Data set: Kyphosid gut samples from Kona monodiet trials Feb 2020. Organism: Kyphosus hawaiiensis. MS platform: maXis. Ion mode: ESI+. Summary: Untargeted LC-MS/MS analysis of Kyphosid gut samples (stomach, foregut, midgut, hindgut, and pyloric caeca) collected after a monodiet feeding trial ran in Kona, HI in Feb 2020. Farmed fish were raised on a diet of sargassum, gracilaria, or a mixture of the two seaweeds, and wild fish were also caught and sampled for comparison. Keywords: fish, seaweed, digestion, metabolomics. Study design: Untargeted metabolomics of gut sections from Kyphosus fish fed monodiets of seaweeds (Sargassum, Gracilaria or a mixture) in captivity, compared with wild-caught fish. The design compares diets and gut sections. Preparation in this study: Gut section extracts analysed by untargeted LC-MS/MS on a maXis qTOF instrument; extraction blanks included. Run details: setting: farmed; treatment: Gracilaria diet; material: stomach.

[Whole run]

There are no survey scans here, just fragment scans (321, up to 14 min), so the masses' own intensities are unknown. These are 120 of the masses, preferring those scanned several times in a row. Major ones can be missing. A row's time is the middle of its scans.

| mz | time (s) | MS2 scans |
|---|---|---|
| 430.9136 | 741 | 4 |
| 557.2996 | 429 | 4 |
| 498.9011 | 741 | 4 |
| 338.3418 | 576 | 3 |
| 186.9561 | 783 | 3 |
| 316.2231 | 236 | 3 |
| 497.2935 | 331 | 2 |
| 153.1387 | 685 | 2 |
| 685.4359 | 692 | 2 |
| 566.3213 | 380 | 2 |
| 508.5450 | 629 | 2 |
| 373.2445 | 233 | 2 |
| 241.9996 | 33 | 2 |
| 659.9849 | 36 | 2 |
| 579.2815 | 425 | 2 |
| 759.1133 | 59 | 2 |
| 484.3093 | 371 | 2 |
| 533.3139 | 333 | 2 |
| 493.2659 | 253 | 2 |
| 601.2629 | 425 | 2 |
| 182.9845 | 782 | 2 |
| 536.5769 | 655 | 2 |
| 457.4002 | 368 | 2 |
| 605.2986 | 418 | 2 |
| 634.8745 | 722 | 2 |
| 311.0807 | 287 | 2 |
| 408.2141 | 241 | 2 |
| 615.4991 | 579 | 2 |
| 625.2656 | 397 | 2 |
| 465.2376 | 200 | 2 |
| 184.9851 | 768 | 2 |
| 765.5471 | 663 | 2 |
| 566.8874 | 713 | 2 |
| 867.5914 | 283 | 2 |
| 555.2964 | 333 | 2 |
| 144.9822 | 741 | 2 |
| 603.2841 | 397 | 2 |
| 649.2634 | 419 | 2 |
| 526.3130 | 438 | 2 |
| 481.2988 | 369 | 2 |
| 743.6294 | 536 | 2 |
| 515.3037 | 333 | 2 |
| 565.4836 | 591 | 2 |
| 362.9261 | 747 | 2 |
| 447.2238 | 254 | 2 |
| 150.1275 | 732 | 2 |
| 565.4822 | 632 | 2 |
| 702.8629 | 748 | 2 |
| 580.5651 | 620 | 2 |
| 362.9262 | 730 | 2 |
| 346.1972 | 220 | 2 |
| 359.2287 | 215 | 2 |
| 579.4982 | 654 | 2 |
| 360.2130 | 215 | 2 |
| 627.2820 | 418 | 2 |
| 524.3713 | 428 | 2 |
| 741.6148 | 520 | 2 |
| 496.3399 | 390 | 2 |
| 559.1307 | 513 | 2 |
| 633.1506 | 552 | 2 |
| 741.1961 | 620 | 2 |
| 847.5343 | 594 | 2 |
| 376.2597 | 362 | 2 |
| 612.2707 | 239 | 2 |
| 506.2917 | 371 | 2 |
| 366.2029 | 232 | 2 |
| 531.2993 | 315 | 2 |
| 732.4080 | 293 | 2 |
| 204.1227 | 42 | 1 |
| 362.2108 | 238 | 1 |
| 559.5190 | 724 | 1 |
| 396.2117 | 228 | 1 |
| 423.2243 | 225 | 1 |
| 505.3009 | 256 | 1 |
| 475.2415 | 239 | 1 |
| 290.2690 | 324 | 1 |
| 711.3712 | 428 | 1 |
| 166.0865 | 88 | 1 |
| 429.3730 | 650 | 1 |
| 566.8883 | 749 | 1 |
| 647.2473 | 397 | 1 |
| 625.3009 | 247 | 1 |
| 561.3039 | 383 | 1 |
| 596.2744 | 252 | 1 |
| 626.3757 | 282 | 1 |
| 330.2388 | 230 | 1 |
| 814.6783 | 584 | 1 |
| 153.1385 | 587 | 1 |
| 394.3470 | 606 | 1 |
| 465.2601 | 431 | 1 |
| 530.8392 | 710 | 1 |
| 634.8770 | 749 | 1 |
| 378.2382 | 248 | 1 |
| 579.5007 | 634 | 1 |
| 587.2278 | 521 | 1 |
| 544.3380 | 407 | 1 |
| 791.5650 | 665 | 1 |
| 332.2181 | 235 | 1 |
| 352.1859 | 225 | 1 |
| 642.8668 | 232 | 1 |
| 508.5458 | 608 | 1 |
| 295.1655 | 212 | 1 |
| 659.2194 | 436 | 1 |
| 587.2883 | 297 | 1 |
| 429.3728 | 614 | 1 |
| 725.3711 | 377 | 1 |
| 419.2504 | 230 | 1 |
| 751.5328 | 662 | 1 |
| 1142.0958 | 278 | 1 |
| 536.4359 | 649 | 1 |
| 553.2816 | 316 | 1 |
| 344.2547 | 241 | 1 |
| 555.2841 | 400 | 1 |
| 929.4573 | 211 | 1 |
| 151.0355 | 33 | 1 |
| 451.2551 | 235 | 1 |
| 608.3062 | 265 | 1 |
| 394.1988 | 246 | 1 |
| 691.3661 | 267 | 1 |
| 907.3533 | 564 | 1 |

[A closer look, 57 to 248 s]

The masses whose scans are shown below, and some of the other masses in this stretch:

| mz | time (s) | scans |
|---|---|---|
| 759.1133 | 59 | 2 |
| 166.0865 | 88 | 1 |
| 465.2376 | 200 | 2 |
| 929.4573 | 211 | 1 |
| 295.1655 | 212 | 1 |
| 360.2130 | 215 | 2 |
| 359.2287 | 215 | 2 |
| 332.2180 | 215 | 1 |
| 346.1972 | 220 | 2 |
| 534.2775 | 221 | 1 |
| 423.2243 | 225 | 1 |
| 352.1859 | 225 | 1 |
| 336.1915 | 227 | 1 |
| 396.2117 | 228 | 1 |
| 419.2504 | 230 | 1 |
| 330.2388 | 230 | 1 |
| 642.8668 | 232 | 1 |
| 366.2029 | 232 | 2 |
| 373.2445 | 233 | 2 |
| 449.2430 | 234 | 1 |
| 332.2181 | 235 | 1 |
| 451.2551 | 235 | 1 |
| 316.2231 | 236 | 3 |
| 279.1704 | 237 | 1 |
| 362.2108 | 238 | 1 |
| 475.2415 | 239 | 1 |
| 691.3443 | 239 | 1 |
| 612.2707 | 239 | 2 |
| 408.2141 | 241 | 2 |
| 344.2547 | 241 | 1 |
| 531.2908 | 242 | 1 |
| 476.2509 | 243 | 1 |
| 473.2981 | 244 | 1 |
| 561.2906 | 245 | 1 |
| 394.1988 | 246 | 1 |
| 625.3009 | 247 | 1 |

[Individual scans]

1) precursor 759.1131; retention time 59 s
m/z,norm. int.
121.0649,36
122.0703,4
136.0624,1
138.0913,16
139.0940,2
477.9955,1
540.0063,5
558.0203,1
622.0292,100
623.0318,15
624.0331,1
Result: By mass alone: 138.0913 C8H12NO+, 121.0649 C8H9O+.

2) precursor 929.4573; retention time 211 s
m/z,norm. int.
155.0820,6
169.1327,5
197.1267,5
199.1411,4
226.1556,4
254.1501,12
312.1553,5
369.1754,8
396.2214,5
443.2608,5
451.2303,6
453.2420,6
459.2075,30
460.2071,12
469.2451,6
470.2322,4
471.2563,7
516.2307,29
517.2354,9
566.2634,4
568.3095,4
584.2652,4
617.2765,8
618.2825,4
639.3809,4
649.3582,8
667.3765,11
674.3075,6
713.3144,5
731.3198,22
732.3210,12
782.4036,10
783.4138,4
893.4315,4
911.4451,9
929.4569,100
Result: Precursor loses H2O to 911.4451. By mass alone: 155.0820 C7H11N2O2+.

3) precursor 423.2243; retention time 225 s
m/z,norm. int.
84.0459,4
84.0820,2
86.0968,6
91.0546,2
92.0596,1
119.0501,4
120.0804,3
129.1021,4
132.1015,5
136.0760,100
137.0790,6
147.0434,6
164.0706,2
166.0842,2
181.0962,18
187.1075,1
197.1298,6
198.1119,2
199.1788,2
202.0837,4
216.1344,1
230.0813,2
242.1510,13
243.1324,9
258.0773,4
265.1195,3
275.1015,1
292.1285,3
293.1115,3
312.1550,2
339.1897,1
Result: [M+H]+ of C20H30N4O6; a weak lead is Tyr-Gln-Leu, CC(C)CC(NC(=O)C(CCC(N)=O)NC(=O)C(N)Cc1ccc(O)cc1)C(=O)O or something close to it.
Candidates for C20H30N4O6 [M+H]+, with the chance of each: Tyr-Gln-Leu, CC(C)CC(NC(=O)C(CCC(N)=O)NC(=O)C(N)Cc1ccc(O)cc1)C(=O)O (0.34) | Tyr-Gln-Ile, CCC(C)C(NC(=O)C(CCC(N)=O)NC(=O)C(N)Cc1ccc(O)cc1)C(=O)O (0.11) | not listed (0.55)
Peaks: 86.0968 = C5H12N+ | 119.0501 = C8H7O+ | 132.1015 = C6H14NO2+ | 136.0760 = C8H10NO+ | 147.0434 = C9H7O2+ | 181.0962 = C9H13N2O2+

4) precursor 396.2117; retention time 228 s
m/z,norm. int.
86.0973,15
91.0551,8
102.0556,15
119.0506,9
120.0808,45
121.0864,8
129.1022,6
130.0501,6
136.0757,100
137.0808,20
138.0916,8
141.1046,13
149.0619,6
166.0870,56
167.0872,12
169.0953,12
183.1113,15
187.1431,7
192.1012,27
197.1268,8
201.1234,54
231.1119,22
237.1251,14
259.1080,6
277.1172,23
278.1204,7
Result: By mass alone: 138.0916 C8H12NO+, 136.0757 C8H10NO+, 130.0501 C5H8NO3+, 129.1022 C6H13N2O+, 120.0808 C8H10N+. Commonly read as 136.0757 (tyrosine immonium), 120.0808 (phenylalanine immonium), though other structures fit.

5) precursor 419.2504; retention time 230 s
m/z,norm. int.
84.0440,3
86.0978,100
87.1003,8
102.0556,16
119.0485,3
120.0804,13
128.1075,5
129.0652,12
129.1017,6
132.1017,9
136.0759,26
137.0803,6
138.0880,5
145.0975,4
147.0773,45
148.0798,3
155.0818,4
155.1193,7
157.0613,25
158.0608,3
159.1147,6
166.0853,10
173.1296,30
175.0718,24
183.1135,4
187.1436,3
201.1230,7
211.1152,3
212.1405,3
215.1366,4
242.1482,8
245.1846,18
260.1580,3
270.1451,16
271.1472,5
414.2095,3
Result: Likely formula C18H34N4O7 ([M+H]+, ion C18H35N4O7+).
Peaks: 102.0556 = C4H8NO2+ | 120.0804 = C8H10N+ | 128.1075 = C7H14NO+ | 129.0652 = C5H9N2O2+ | 129.1017 = C6H13N2O+ | 132.1017 = C6H14NO2+ | 136.0759 = C8H10NO+ | 138.0880 = C3H12N3O3+ | 147.0773 = C5H11N2O3+ | 155.0818 = C7H11N2O2+ | 157.0613 = C6H9N2O3+ | 175.0718 = C6H11N2O4+ | 201.1230 = C9H17N2O3+ | 270.1451 = C12H20N3O4+ (loss of C6H15NO3)

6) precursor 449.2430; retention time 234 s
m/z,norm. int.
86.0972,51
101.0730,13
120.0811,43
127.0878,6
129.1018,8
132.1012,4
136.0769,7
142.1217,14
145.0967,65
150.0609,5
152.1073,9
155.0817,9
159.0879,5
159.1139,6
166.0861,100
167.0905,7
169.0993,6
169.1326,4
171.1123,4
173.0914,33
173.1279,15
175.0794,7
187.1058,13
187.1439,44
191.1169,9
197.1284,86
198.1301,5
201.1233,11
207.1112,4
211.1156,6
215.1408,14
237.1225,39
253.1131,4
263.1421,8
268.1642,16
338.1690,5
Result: By mass alone: 173.0914 C7H13N2O3+, 155.0817 C7H11N2O2+, 152.1073 C9H14NO+, 145.0967 C6H13N2O2+, 120.0811 C8H10N+. Commonly read as 120.0811 (phenylalanine immonium), though other structures fit.

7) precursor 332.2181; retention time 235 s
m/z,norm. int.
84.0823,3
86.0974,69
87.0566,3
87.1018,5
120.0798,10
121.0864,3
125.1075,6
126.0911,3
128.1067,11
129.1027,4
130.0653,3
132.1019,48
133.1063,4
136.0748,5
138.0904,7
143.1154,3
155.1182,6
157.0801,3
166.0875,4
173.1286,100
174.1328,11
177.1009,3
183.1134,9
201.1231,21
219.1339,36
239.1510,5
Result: Likely formula C15H29N3O5 ([M+H]+, ion C15H30N3O5+).
Candidates for C15H29N3O5 [M+H]+, with the chance of each: Ile-Ser-Ile, CCC(C)C(N)C(=O)NC(CO)C(=O)NC(C(=O)O)C(C)CC (0.11) | Leu-Ser-Leu, CC(C)CC(N)C(=O)NC(CO)C(=O)NC(CC(C)C)C(=O)O (0.06) | Ile-Ser-Leu, CCC(C)C(N)C(=O)NC(CO)C(=O)NC(CC(C)C)C(=O)O (0.04) | Leu-Ser-Ile, CCC(C)C(NC(=O)C(CO)NC(=O)C(N)CC(C)C)C(=O)O (0.04) | not listed (0.75)
Peaks: 86.0974 = C5H12N+ | 125.1075 = C7H13N2+ | 128.1067 = C7H14NO+ | 132.1019 = C6H14NO2+ | 136.0748 = C8H10NO+ | 138.0904 = C8H12NO+ (loss of C7H18N2O4) | 155.1182 = C8H15N2O+ (loss of C7H15NO4) | 173.1286 = C8H17N2O2+ (loss of C7H13NO3) | 183.1134 = C9H15N2O2+ (loss of C6H15NO3) | 201.1231 = C9H17N2O3+ (loss of C6H13NO2) | 219.1339 = C9H19N2O4+ (loss of C6H11NO)

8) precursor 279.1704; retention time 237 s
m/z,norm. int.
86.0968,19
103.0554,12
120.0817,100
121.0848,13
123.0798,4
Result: [M+H]+ of C15H22N2O3; a weak lead is 2-[[(2S)-2-amino-3-phenylpropanoyl]amino]hexanoic acid, CCCCC(NC(=O)C(N)Cc1ccccc1)C(=O)O or something close to it. This scan alone may not settle the call.
Peaks: 86.0968 = C5H12N+ (loss of C10H11NO3) | 120.0817 = C8H10N+ (loss of C7H13NO3)

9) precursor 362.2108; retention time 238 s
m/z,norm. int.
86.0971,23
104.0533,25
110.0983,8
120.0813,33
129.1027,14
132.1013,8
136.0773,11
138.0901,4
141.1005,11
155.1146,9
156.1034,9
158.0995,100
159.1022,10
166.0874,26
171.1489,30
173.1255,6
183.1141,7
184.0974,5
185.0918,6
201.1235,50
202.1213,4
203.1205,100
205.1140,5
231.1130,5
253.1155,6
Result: Likely formula C16H31N3O4S ([M+H]+, ion C16H32N3O4S+).
Peaks: 86.0971 = C5H12N+ | 104.0533 = C4H10NS+ | 120.0813 = C8H10N+ | 129.1027 = C6H13N2O+ | 132.1013 = C6H14NO2+ | 158.0995 = C8H16NS+ | 171.1489 = C9H19N2O+ (loss of C7H13NO3S) | 184.0974 = C9H14NO3+ (loss of C7H18N2OS) | 185.0918 = C8H13N2O3+ (loss of C8H19NOS) | 201.1235 = C9H17N2O3+ (loss of C7H15NOS) | 203.1205 = C9H19N2OS+ (loss of C7H13NO3)

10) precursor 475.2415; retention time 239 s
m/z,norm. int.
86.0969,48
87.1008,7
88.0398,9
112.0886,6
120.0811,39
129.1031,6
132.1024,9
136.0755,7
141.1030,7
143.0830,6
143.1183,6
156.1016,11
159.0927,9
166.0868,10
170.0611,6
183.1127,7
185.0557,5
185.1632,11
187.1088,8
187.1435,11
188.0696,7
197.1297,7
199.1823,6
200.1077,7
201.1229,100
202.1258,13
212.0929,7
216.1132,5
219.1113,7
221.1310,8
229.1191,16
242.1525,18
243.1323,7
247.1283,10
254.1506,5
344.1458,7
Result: By mass alone: 166.0868 C9H12NO2+, 156.1016 C8H14NO2+, 143.1183 C7H15N2O+, 136.0755 C8H10NO+, 132.1024 C6H14NO2+, 120.0811 C8H10N+, 88.0398 C3H6NO2+, 86.0969 C5H12N+. Commonly read as 120.0811 (phenylalanine immonium), 86.0969 (leucine or isoleucine immonium), though other structures fit.

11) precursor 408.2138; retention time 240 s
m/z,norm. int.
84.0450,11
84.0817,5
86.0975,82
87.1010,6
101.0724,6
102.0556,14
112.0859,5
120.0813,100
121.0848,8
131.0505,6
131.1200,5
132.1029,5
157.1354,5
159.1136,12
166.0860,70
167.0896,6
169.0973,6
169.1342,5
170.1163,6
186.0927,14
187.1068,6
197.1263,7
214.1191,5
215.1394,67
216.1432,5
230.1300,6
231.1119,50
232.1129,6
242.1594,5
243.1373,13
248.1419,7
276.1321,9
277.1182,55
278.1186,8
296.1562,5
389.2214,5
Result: Likely formula C20H29N3O6 ([M+H]+, ion C20H30N3O6+).
Candidates for C20H29N3O6 [M+H]+, with the chance of each: Ile-Glu-Phe, CCC(C)C(N)C(=O)NC(CCC(=O)O)C(=O)NC(Cc1ccccc1)C(=O)O (0.17) | Leu-Glu-Phe, CC(C)CC(N)C(=O)NC(CCC(=O)O)C(=O)NC(Cc1ccccc1)C(=O)O (0.13) | not listed (0.70)
Peaks: 84.0450 = C4H6NO+ | 84.0817 = C5H10N+ | 102.0556 = C4H8NO2+ | 120.0813 = C8H10N+ | 132.1029 = C6H14NO2+ | 159.1136 = C7H15N2O2+ | 166.0860 = C9H12NO2+ | 169.0973 = C8H13N2O2+ | 169.1342 = C9H17N2O+ | 187.1068 = C8H15N2O3+ | 214.1191 = C9H16N3O3+ (loss of C11H14O3) | 215.1394 = C10H19N2O3+ (loss of C10H11NO3) | 231.1119 = C13H15N2O2+ (loss of C7H15NO4) | 243.1373 = C16H19O2+ (loss of C4H11N3O4) | 277.1182 = C14H17N2O4+ (loss of C6H13NO2)

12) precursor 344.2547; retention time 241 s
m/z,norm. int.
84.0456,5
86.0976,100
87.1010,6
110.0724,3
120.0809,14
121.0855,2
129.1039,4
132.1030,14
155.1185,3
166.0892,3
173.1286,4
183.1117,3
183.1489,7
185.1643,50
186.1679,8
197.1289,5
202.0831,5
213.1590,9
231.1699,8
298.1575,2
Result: The ion is C17H34N3O4+.

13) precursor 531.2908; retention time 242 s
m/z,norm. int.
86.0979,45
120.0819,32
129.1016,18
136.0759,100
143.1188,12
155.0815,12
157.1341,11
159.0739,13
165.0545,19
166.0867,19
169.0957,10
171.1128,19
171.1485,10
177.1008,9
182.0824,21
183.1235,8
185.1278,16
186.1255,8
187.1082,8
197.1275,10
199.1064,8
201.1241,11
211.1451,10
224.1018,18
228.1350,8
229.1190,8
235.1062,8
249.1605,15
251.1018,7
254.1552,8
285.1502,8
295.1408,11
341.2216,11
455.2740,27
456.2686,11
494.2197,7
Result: By mass alone: 171.1128 C8H15N2O2+, 166.0867 C9H12NO2+, 157.1341 C8H17N2O+, 155.0815 C7H11N2O2+, 136.0759 C8H10NO+. Commonly read as 136.0759 (tyrosine immonium), though other structures fit.

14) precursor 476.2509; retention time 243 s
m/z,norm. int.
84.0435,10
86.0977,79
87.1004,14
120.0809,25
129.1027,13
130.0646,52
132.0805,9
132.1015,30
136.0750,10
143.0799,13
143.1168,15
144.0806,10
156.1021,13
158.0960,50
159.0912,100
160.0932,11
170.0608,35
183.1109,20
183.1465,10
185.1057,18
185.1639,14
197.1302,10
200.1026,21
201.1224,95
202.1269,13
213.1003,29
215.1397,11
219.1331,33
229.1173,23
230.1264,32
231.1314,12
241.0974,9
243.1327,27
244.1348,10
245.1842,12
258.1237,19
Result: Likely formula C23H33N5O6 ([M+H]+, ion C23H34N5O6+).
Peaks: 120.0809 = C8H10N+ | 129.1027 = C6H13N2O+ | 130.0646 = C9H8N+ | 132.0805 = C9H10N+ | 132.1015 = C6H14NO2+ | 136.0750 = C8H10NO+ | 144.0806 = C10H10N+ | 156.1021 = C8H14NO2+ | 158.0960 = C11H12N+ | 159.0912 = C10H11N2+ | 170.0608 = C11H8NO+ | 183.1109 = C7H13N5O+• | 185.1639 = C10H21N2O+ | 200.1026 = C8H14N3O3+ | 215.1397 = C10H19N2O3+ | 219.1331 = C9H19N2O4+ | 241.0974 = C14H13N2O2+ | 243.1327 = C9H17N5O3+• | 258.1237 = C14H16N3O2+

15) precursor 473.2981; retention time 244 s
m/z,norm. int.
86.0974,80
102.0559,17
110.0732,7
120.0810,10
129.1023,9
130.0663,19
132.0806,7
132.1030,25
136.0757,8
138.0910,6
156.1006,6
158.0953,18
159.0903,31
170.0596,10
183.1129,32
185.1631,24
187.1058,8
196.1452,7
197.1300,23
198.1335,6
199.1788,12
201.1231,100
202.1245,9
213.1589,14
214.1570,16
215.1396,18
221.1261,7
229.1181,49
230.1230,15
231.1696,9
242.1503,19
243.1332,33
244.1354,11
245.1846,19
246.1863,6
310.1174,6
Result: Likely formula C22H40N4O7 ([M+H]+, ion C22H41N4O7+). This scan alone may not settle the call.
Peaks: 86.0974 = C5H12N+ | 102.0559 = C4H8NO2+ | 120.0810 = C8H10N+ | 129.1023 = C6H13N2O+ | 132.0806 = C9H10N+ | 136.0757 = C8H10NO+ | 138.0910 = C8H12NO+ | 170.0596 = C11H8NO+ | 183.1129 = C9H15N2O2+ | 196.1452 = C10H18N3O+ | 201.1231 = C9H17N2O3+ | 213.1589 = C11H21N2O2+ | 215.1396 = C10H19N2O3+ | 229.1181 = C10H17N2O4+ | 231.1696 = C11H23N2O3+ | 242.1503 = C11H20N3O3+ | 243.1332 = C11H19N2O4+

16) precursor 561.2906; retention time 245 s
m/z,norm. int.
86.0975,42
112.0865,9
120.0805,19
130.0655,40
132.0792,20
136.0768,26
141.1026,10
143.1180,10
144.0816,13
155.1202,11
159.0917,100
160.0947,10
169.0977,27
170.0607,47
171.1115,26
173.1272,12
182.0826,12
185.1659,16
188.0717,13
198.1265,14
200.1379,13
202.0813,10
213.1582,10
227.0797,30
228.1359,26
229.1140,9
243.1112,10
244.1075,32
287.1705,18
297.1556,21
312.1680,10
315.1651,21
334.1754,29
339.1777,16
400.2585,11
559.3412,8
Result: By mass alone: 169.0977 C8H13N2O2+, 159.0917 C10H11N2+, 143.1180 C7H15N2O+, 141.1026 C7H13N2O+, 130.0655 C9H8N+, 120.0805 C8H10N+, 112.0865 C5H10N3+. Commonly read as 159.0917 (tryptophan immonium), 130.0655 (indole methylene), 120.0805 (phenylalanine immonium), though other structures fit.

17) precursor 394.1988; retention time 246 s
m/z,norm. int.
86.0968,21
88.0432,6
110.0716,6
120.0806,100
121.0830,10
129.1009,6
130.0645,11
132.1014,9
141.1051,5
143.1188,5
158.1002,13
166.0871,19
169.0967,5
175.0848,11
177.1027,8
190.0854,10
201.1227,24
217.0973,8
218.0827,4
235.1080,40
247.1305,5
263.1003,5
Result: Likely formula C19H27N3O6 ([M+H]+, ion C19H28N3O6+).
Candidates for C19H27N3O6 [M+H]+, with the chance of each: Phe-Asp-Ile, CCC(C)C(NC(=O)C(CC(=O)O)NC(=O)C(N)Cc1ccccc1)C(=O)O (0.19) | Phe-Asp-Leu, CC(C)CC(NC(=O)C(CC(=O)O)NC(=O)C(N)Cc1ccccc1)C(=O)O (0.13) | not listed (0.68)
Peaks: 86.0968 = C5H12N+ | 110.0716 = C5H8N3+ | 120.0806 = C8H10N+ | 130.0645 = C9H8N+ | 132.1014 = C6H14NO2+ | 143.1188 = C7H15N2O+ | 166.0871 = C9H12NO2+ | 169.0967 = C8H13N2O2+ | 177.1027 = C10H13N2O+ | 190.0854 = C11H12NO2+ | 201.1227 = C9H17N2O3+ (loss of C10H11NO3) | 217.0973 = C12H13N2O2+ (loss of C7H15NO4) | 235.1080 = C12H15N2O3+ (loss of C7H13NO3)

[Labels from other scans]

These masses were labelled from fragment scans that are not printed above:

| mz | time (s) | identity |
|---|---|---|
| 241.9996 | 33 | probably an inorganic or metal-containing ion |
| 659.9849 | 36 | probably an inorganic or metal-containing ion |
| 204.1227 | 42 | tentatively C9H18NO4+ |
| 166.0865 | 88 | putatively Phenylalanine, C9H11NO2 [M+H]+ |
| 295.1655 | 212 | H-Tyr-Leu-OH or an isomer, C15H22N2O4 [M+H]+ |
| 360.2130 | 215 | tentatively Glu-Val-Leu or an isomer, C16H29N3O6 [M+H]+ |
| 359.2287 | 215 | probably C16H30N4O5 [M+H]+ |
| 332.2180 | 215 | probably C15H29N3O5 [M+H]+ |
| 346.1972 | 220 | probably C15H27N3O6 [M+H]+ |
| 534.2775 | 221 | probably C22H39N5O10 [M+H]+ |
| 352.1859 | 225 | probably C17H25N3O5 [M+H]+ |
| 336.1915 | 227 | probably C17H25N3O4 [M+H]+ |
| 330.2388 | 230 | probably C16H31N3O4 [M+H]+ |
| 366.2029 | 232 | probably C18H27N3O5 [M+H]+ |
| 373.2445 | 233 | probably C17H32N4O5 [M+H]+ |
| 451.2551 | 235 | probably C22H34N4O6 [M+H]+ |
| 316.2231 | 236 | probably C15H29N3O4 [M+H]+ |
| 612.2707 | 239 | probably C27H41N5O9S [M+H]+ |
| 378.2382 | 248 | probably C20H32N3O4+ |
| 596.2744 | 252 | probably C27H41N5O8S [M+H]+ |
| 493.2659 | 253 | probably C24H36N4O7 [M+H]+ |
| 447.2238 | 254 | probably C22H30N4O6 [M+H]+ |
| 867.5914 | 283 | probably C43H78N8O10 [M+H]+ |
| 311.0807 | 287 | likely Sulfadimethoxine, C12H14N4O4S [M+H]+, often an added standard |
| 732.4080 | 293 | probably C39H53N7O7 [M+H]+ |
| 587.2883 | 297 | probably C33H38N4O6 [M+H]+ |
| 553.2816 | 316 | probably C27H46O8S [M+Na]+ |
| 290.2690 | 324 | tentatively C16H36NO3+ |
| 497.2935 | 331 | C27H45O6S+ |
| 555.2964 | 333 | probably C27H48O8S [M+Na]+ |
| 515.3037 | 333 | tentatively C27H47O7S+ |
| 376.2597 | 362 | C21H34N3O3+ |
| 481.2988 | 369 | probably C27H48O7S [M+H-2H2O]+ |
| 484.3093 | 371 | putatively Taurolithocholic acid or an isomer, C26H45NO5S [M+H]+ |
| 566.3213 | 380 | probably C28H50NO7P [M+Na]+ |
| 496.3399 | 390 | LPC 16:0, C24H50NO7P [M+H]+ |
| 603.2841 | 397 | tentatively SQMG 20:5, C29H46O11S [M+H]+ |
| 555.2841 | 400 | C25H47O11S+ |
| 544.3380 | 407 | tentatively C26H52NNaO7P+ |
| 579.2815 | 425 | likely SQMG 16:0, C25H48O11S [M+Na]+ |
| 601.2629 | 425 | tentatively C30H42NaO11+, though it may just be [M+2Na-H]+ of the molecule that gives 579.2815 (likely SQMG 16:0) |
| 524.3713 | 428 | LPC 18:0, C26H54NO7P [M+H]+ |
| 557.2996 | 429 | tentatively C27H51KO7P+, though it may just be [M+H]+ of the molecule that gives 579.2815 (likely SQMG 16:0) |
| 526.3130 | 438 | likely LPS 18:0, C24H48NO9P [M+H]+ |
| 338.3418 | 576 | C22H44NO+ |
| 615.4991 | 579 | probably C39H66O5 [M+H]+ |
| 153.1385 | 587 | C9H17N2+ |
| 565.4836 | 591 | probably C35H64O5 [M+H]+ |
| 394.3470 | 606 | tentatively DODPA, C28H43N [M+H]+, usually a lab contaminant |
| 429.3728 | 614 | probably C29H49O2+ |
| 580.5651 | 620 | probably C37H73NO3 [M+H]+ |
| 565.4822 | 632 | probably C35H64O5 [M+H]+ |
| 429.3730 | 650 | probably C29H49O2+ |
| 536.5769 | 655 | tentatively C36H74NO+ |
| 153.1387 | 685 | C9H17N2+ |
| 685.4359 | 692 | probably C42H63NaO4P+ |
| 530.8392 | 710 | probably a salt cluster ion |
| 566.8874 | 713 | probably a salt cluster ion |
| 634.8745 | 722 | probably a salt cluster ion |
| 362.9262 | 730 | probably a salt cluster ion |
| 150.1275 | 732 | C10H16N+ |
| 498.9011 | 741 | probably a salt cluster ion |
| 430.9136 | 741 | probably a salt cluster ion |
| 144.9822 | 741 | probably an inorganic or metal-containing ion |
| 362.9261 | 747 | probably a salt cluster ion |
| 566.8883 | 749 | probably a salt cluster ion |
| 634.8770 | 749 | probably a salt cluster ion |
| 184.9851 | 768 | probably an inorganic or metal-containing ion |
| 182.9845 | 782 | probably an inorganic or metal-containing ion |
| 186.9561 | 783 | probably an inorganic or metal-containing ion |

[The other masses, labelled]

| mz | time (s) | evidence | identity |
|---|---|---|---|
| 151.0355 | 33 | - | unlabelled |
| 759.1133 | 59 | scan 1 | unlabelled |
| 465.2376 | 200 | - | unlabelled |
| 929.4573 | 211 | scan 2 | unlabelled |
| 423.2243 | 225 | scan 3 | tentatively Tyr-Gln-Leu or an isomer, C20H30N4O6 [M+H]+ |
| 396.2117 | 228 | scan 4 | unlabelled |
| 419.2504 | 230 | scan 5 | probably C18H34N4O7 [M+H]+ |
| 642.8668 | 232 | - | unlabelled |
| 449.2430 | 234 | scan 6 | unlabelled |
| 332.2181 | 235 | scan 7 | probably C15H29N3O5 [M+H]+ |
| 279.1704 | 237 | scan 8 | tentatively 2-[[(2S)-2-amino-3-phenylpropanoyl]amino]hexanoic acid or an isomer, C15H22N2O3 [M+H]+ |
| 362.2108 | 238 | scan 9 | probably C16H31N3O4S [M+H]+ |
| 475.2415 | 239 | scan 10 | unlabelled |
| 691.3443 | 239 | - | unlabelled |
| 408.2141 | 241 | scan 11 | probably C20H29N3O6 [M+H]+ |
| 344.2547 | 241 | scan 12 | probably C17H34N3O4+ |
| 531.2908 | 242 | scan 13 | unlabelled |
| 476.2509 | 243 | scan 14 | probably C23H33N5O6 [M+H]+ |
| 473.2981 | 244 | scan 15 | probably C22H40N4O7 [M+H]+ |
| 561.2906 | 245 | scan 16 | unlabelled |
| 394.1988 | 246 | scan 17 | probably C19H27N3O6 [M+H]+ |
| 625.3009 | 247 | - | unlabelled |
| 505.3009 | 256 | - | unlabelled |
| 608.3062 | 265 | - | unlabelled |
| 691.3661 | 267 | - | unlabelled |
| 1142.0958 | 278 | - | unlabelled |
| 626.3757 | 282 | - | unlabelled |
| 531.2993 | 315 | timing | probably [M+H]+ of the molecule that gives 553.2816 (C27H46O8S) |
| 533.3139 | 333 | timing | probably [M+H]+ of the molecule that gives 555.2964 (C27H48O8S) |
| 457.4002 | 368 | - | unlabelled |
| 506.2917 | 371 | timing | probably [M+Na]+ of the molecule that gives 484.3093 (putatively Taurolithocholic acid or an isomer) |
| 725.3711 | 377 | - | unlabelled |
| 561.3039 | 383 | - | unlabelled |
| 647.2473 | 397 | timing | probably [M+2Na-H]+ of the molecule that gives 603.2841 (tentatively SQMG 20:5) |
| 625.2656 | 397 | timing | probably [M+Na]+ of the molecule that gives 603.2841 (tentatively SQMG 20:5) |
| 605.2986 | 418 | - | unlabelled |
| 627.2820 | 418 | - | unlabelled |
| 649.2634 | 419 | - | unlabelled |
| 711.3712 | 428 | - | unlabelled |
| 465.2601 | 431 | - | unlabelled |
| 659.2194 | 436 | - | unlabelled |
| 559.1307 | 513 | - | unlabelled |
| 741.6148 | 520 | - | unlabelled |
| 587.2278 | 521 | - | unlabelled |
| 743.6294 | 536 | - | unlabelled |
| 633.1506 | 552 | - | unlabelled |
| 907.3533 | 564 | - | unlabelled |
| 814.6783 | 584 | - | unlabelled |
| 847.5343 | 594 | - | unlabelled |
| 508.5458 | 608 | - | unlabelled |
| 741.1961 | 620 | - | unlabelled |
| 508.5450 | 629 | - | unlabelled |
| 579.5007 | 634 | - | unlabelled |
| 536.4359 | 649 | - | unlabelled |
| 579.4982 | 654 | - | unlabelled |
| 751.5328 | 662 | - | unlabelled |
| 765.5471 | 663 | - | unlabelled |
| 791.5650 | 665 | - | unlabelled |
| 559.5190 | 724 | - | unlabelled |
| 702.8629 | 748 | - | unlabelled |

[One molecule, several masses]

- At 316 s, 2 masses probably come from one molecule, C27H46O8S: 553.2816 [M+Na]+ and 531.2993 [M+H]+.
- At 333 s, 2 masses probably come from one molecule, C27H48O8S: 555.2964 [M+Na]+ and 533.3139 [M+H]+.
- At 371 s, 2 masses probably come from one molecule, putatively Taurolithocholic acid or an isomer (C26H45NO5S): 484.3093 [M+H]+ and 506.2917 [M+Na]+.
- At 397 s, 3 masses probably come from one molecule, tentatively SQMG 20:5 (C29H46O11S): 603.2841 [M+H]+, 625.2656 [M+Na]+ and 647.2473 [M+2Na-H]+.